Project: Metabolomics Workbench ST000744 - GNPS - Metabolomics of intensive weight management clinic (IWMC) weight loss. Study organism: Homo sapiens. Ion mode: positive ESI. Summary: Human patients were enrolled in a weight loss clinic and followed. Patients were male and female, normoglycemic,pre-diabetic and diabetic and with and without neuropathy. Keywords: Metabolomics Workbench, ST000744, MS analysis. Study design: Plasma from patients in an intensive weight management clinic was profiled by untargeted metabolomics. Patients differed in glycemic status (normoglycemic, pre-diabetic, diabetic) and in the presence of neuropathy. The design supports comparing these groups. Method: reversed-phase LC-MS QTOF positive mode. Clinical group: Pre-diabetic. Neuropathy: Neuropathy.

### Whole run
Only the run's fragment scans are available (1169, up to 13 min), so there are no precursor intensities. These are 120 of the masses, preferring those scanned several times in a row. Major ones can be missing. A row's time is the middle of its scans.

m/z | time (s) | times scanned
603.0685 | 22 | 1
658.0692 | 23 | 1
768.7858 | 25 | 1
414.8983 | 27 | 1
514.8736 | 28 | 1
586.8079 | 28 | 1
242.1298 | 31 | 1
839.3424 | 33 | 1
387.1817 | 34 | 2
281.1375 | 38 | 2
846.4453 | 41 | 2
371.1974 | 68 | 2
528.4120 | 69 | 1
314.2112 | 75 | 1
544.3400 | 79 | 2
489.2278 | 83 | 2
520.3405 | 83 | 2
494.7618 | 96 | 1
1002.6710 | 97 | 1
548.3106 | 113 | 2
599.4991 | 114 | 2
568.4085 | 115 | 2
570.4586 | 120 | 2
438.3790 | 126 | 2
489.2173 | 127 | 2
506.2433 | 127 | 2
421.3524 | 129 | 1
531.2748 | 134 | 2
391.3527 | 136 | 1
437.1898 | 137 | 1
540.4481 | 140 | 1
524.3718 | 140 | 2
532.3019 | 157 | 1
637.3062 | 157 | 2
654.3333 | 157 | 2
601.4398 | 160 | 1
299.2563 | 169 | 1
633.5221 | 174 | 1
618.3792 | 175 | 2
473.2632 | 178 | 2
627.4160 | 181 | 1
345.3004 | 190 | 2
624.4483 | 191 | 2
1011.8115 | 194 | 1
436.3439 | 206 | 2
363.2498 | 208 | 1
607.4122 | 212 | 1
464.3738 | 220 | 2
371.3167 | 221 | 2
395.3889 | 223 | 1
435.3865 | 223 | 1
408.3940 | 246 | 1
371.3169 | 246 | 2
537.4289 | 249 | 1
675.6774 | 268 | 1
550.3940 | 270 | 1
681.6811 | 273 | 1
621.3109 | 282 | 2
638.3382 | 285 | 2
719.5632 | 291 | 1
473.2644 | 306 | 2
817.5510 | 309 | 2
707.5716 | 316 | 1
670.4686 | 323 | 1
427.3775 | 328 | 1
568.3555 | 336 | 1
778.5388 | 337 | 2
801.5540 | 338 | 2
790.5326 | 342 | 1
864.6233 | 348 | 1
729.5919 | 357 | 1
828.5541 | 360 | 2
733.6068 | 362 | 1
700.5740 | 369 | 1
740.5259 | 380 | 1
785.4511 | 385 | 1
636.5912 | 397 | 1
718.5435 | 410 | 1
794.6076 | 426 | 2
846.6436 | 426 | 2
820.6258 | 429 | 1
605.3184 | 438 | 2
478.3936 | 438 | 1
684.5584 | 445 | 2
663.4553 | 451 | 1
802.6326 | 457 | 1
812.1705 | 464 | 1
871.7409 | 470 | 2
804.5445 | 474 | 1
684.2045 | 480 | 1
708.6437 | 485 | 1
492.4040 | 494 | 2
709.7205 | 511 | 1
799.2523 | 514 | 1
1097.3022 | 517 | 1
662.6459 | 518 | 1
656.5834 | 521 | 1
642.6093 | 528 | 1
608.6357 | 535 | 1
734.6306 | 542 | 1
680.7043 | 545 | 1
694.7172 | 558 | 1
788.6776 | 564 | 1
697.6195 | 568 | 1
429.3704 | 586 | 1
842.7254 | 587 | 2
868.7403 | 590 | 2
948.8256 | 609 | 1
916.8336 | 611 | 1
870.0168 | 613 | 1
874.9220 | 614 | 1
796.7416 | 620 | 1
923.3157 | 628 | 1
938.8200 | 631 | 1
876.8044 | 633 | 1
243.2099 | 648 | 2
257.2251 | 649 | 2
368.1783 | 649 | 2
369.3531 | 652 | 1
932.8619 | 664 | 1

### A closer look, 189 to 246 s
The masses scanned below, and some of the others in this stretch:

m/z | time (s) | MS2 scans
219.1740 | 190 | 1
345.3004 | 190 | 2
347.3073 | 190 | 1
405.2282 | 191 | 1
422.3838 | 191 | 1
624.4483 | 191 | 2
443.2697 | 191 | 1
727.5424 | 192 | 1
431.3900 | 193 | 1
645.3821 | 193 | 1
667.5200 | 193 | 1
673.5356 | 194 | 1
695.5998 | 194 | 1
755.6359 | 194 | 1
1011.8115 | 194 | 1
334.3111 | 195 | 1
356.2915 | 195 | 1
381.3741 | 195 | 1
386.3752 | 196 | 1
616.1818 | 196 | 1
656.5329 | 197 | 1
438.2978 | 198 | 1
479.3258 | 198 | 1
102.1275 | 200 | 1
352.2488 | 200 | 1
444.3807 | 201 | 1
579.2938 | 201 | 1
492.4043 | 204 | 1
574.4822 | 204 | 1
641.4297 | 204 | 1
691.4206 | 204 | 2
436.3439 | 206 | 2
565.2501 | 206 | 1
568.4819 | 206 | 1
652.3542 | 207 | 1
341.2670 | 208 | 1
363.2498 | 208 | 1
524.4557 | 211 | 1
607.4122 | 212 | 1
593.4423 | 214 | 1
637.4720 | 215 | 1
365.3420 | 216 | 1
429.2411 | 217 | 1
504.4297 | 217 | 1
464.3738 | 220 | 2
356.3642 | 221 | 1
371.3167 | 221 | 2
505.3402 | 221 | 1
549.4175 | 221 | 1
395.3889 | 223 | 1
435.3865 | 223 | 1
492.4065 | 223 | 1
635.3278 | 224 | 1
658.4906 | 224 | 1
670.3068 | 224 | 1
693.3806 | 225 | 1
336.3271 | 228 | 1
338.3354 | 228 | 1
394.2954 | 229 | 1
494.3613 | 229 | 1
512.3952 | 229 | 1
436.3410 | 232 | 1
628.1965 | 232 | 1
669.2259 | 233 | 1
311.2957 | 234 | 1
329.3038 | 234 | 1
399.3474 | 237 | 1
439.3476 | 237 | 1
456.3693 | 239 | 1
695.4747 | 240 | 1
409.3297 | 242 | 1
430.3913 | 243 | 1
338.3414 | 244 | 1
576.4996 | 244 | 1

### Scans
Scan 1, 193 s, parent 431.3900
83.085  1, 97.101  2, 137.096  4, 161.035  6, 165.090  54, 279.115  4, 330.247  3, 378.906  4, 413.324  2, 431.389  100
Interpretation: Candidate ion formulas, none certain: C29H51O2+ 0.60. If right, neutral C29H50O2, [M+H]+. If C29H51O2+: peaks explained: 165.090 C10H13O2+, 137.096 C9H13O+.

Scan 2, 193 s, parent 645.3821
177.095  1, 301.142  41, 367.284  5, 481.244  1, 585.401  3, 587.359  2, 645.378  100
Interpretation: Best ion formula, uncertain: C35H58KO8+. Another ion of the same compound would help confirm this. Confidence 0.51.
Peaks: 645.378 C35H58KO8+ precursor | 367.284 C22H39O4+

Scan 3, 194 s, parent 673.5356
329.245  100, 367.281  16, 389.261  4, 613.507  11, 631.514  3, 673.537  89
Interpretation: Candidate ion formulas, none certain: C37H73N2O8+ 0.11.

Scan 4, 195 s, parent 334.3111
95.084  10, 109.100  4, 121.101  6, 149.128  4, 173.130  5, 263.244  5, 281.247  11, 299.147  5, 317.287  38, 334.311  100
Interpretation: Best ion formula, uncertain: C22H40NO+.

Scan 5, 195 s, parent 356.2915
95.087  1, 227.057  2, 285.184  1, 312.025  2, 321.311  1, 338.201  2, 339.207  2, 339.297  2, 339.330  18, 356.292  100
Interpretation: Best ion formula, uncertain: C22H39NNaO+. Another ion of the same compound would help confirm this.

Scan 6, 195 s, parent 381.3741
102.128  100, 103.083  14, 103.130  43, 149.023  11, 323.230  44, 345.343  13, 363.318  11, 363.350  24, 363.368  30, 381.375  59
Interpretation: Best ion formula, uncertain: C25H49O2+.

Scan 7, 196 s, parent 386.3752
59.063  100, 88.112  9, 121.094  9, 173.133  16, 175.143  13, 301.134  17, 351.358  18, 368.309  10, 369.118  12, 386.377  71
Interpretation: Small ions: 173.133 C13H17+, 88.112 C5H14N+.

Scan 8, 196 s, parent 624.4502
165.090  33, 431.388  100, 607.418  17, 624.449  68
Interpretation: Likely formula C35H58O8 ([M+NH4]+, ion C35H62NO8+). Confidence 1.00. Likely class: Prenol lipids.
Structure candidates for C35H58O8 [M+NH4]+, most likely first: Cc1c(C)c2c(c(C)c1OC1OC(C(=O)O)C(O)C(O)C1O)CCC(C)(CCCC(C)CCCC(C)CCCC(C)C)O2 (in silico), p=0.23 | other, p=0.77
Peaks: 624.449 C35H62NO8+ precursor | 607.418 C35H59O8+ (loss of NH3) | 431.388 C29H51O2+ | 165.090 C10H13O2+

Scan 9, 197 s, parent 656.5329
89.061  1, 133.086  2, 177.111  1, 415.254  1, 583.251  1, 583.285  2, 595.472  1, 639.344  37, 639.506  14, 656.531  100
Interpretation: Best ion formula, uncertain: C34H74NO10+. A better scan would help confirm this.

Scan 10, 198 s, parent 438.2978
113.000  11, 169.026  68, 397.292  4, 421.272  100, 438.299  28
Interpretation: Neutral losses: NH3 to 421.272. Candidate ion formulas, none certain: C21H45NO6P+ 0.73; C26H41NNaO3+ 0.17. If C21H45NO6P+: assigned product ions: 421.272 C21H42O6P+, 169.026 C4H10O5P+, 113.000 CH6O4P+.

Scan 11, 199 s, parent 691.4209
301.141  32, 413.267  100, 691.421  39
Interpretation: Best ion formula, uncertain: C40H60NaO8+. A better scan would help confirm this. Confidence 0.90.

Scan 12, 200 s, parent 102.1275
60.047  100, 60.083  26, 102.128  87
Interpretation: Best ion formula, uncertain: C6H16N+.

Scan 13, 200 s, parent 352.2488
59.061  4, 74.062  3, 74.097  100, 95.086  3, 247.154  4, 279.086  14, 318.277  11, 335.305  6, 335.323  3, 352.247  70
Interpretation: The ion is C20H34NO4+. A better scan would help confirm this. Confidence 0.93.
Peaks: 352.247 C20H34NO4+ precursor | 74.097 C4H12N+

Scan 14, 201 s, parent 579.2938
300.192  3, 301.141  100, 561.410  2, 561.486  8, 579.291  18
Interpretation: Best ion formula, uncertain: C32H44NaO8+. Confidence 0.73.

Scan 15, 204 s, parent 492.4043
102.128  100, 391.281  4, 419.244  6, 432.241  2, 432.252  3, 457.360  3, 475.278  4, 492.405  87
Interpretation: Best ion formula, uncertain: C30H54NO4+. A better scan would help confirm this. Confidence 0.72.
Peaks: 492.405 C30H54NO4+ precursor | 102.128 C6H16N+

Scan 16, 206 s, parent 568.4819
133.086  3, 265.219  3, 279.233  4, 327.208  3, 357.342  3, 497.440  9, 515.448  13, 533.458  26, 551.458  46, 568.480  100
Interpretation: Best ion formula, uncertain: C30H66NO8+. This spectrum alone may not be enough to confirm it.

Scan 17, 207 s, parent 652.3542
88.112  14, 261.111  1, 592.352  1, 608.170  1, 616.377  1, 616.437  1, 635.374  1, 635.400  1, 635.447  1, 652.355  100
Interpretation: Small ions: 88.112 C5H14N+. Candidate ion formulas, none certain: C30H54NO14+ 0.09.

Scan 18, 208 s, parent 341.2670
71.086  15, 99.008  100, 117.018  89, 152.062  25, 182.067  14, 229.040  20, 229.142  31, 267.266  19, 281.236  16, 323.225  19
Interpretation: Neutral losses: C2H2O3 to 267.266. Small ions: 99.008 C4H3O3+, 71.086 C5H11+. Candidate ion formulas, none certain: C20H37O4+ 0.21. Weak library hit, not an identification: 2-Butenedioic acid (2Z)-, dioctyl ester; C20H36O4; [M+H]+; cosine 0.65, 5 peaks.

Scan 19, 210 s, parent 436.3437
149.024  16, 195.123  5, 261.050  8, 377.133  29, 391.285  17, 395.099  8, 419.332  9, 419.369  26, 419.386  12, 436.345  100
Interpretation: Best ion formula, uncertain: C26H46NO4+. A better scan would help confirm this.

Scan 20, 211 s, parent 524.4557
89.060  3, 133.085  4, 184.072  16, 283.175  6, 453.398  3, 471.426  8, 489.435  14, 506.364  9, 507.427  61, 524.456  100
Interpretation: Best ion formula, uncertain: C28H62NO7+. Confidence 0.89.
Peaks: 524.456 C28H62NO7+ precursor | 507.427 C28H59O7+ (loss of NH3) | 283.175 C12H27O7+

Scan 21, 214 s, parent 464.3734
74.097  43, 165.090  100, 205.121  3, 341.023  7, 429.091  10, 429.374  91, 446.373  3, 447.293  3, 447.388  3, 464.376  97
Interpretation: Best ion formula, uncertain: C28H50NO4+. A better scan would help confirm this. Confidence 0.69.
Peaks: 464.376 C28H50NO4+ precursor | 165.090 C10H13O2+ | 74.097 C4H12N+

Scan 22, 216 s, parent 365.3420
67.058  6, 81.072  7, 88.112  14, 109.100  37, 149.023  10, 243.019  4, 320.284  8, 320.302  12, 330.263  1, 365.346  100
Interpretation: Neutral losses: C2H7N to 320.284. Small ions: 109.100 C8H13+, 88.112 C5H14N+.

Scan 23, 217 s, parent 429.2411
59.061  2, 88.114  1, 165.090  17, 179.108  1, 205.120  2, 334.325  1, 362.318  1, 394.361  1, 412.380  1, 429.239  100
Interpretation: Likely formula C24H38O4 ([M+K]+, ion C24H38KO4+). Confidence 0.75. Likely class: Benzene and substituted derivatives. Another ion of the same compound would help confirm this.
Peaks: 429.239 C24H38KO4+ precursor | 165.090 C10H13O2+

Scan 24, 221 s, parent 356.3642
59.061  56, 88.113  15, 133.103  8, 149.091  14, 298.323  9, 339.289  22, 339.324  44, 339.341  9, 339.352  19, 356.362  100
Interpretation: Small ions: 149.091 C5H13N2O3+, 88.113 C5H14N+, 59.061 C2H7N2+.

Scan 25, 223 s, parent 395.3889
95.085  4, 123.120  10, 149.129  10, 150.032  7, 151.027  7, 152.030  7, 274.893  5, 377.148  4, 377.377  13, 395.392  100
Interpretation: Neutral losses: H2O to 377.377. Small ions: 95.085 C7H11+.

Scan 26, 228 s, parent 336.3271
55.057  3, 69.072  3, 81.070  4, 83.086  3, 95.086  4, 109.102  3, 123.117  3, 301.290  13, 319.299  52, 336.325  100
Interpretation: The ion is C22H42NO+. Confidence 0.99.
Peaks: 336.325 C22H42NO+ precursor | 319.299 C22H39O+ (loss of NH3) | 301.290 C22H37+ (loss of H2O + NH3) | 123.117 C9H15+ | 109.102 C8H13+ | 95.086 C7H11+ | 83.086 C6H11+ | 81.070 C6H9+

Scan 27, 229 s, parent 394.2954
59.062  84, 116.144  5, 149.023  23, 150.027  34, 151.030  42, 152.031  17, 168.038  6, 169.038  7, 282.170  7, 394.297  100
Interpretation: Small ions: 116.144 C7H18N+.

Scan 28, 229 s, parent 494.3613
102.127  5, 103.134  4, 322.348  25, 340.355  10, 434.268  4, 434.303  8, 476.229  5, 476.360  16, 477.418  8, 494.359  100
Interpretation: Likely the lipid LPE O-20:1 (C25H52NO6P, [M+H]+). A better scan would help confirm this. Confidence 0.83.
Peaks: 494.359 C25H53NO6P+ precursor | 434.303 C22H45NO5P+ (loss of C3H8O) | 340.355 C22H46NO+ | 322.348 C22H44N+ | 102.127 C6H16N+

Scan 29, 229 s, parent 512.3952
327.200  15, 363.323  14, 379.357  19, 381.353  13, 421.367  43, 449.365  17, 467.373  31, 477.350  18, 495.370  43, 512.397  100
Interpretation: Likely formula C29H50O6 ([M+NH4]+, ion C29H54NO6+). Confidence 0.85.
Peaks: 512.397 C29H54NO6+ precursor | 495.370 C29H51O6+ (loss of NH3) | 467.373 C28H51O5+ (loss of CH3NO) | 421.367 C27H49O3+ (loss of C2H5NO3) | 381.353 C28H45+ | 379.357 C25H47O2+ | 363.323 C24H43O2+

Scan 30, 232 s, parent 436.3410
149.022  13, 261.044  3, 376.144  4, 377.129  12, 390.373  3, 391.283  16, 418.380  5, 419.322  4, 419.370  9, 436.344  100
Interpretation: Neutral losses: C2H7N to 391.283.

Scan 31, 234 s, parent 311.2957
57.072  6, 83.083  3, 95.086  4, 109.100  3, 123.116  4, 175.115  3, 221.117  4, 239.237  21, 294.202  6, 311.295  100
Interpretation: The ion is C20H39O2+. Confidence 0.94. Likely class: Fatty Acyls.
Structure candidates for C20H40O3 [M+H-H2O]+, most likely first: 3-hydroxybutyl hexadecanoate, CCCCCCCCCCCCCCCC(=O)OCCC(C)O, p=0.08 | 2-hydroxybutyl hexadecanoate, CCCCCCCCCCCCCCCC(=O)OCC(O)CC, p=0.06 | other, p=0.86
Peaks: 311.295 C20H39O2+ precursor | 239.237 C16H31O+ (loss of C4H8O) | 123.116 C9H15+ | 109.100 C8H13+ | 95.086 C7H11+

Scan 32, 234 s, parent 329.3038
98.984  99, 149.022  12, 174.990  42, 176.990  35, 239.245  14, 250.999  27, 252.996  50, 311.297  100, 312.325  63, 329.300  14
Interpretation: Likely formula C20H40O3 ([M+H]+, ion C20H41O3+).

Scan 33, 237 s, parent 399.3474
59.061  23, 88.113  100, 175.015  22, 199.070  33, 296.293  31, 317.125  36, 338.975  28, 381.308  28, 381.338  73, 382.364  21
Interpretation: Small ions: 88.113 C5H14N+, 59.061 C2H7N2+.

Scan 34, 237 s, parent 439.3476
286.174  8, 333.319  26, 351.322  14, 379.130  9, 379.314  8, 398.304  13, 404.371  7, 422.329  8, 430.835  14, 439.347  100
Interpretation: Unassigned.

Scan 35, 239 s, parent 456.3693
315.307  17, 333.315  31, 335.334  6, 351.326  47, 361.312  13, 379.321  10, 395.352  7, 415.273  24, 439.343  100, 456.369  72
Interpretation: Likely formula C26H46O5 ([M+NH4]+, ion C26H50NO5+). Confidence 0.89.
Structure candidates for C26H46O5 [M+NH4]+, most likely first: CCCCCCCCCCCCCCCCCC=C1CC(CO)(COC(C)=O)OC1=O, p=0.23 | other, p=0.77
Peaks: 456.369 C26H50NO5+ precursor | 439.343 C26H47O5+ (loss of NH3) | 395.352 C25H47O3+ (loss of CH3NO2) | 379.321 C24H43O3+ (loss of C2H7NO2) | 351.326 C23H43O2+ | 333.315 C23H41O+ | 315.307 C23H39+

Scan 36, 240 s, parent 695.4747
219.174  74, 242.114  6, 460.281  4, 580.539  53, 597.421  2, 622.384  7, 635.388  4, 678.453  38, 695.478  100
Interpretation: Best ion formula, uncertain: C40H63N4O6+.

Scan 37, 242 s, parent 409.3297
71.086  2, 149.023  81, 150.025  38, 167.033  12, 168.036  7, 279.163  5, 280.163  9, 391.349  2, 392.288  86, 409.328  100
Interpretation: The ion is C23H46NaO4+. Another ion of the same compound would help confirm this.

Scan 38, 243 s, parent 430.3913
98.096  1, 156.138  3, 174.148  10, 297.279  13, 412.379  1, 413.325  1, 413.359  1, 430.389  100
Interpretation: Likely formula C25H51NO4 ([M+H]+, ion C25H52NO4+). Confidence 0.98. Likely class: Fatty Acyls.
Structure candidates for C25H51NO4 [M+H]+, most likely first: CCCCCCCCCCCCCCCC(=O)OC(C)CN(CC(C)O)CC(C)O (in silico), p=0.17 | other, p=0.83
Peaks: 430.389 C25H52NO4+ precursor | 413.359 C25H49O4+ (loss of NH3) | 412.379 C25H50NO3+ (loss of H2O) | 297.279 C19H37O2+ | 174.148 C9H20NO2+ | 156.138 C9H18NO+ | 98.096 C6H12N+

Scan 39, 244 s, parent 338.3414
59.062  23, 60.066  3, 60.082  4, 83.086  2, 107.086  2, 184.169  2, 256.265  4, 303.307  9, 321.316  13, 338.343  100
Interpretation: The ion is C22H44NO+.

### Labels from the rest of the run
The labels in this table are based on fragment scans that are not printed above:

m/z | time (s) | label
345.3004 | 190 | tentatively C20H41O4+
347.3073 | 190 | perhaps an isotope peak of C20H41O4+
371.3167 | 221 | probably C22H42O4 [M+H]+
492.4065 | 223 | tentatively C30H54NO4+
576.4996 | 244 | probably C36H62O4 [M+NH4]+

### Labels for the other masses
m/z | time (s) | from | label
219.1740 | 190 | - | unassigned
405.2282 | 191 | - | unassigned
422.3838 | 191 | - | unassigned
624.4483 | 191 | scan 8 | probably C35H58O8 [M+NH4]+
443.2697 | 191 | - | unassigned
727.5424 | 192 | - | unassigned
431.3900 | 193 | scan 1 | unassigned
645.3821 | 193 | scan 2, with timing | probably [M+K]+ of the molecule that gives 624.4483 (C35H58O8)
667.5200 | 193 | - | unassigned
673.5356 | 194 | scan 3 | unassigned
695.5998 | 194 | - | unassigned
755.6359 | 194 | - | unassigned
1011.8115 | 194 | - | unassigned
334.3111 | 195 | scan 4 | tentatively C22H40NO+
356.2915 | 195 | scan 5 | tentatively C22H39NNaO+
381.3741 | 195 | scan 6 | tentatively C25H49O2+
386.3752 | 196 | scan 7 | unassigned
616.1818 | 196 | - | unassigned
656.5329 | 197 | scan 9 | tentatively C34H74NO10+
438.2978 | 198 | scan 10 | unassigned
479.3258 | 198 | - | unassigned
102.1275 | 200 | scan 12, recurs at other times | tentatively C6H16N+ (perhaps background, or a peak's tail)
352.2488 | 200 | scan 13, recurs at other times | probably C20H34NO4+ (perhaps background, or a peak's tail)
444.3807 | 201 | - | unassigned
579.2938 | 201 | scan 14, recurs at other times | tentatively C32H44NaO8+ (perhaps background, or a peak's tail)
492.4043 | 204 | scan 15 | tentatively C30H54NO4+
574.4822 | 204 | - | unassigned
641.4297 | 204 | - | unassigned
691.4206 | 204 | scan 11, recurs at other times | tentatively C40H60NaO8+ (perhaps background, or a peak's tail)
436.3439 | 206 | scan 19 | tentatively C26H46NO4+
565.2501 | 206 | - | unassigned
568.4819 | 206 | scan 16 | tentatively C30H66NO8+
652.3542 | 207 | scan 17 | unassigned
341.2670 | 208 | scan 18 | unassigned
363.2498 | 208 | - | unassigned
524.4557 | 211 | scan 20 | tentatively C28H62NO7+
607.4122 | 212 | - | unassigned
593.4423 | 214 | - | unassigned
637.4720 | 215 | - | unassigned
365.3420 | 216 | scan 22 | unassigned
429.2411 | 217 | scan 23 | probably C24H38O4 [M+K]+
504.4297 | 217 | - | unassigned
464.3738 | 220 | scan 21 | tentatively C28H50NO4+
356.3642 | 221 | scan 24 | unassigned
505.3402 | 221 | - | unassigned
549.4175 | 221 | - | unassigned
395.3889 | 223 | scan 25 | unassigned
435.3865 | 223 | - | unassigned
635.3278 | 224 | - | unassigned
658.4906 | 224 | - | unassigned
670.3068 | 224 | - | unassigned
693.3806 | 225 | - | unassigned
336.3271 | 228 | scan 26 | C22H42NO+
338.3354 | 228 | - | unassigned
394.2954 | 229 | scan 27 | unassigned
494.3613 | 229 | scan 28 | likely LPE O-20:1, C25H52NO6P [M+H]+
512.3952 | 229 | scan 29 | probably C29H50O6 [M+NH4]+
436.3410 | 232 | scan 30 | unassigned
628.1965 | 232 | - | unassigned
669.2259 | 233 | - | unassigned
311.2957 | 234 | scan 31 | C20H39O2+
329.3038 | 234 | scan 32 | probably C20H40O3 [M+H]+
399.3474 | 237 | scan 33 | unassigned
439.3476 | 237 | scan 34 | unassigned
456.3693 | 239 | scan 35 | probably C26H46O5 [M+NH4]+
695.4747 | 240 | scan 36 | tentatively C40H63N4O6+
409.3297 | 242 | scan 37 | probably C23H46NaO4+
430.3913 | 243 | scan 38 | probably C25H51NO4 [M+H]+
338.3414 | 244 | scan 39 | probably C22H44NO+

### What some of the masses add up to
- At 191 s, 2 masses probably come from one molecule, C35H58O8: 624.4483 [M+NH4]+ and 645.3821 [M+K]+.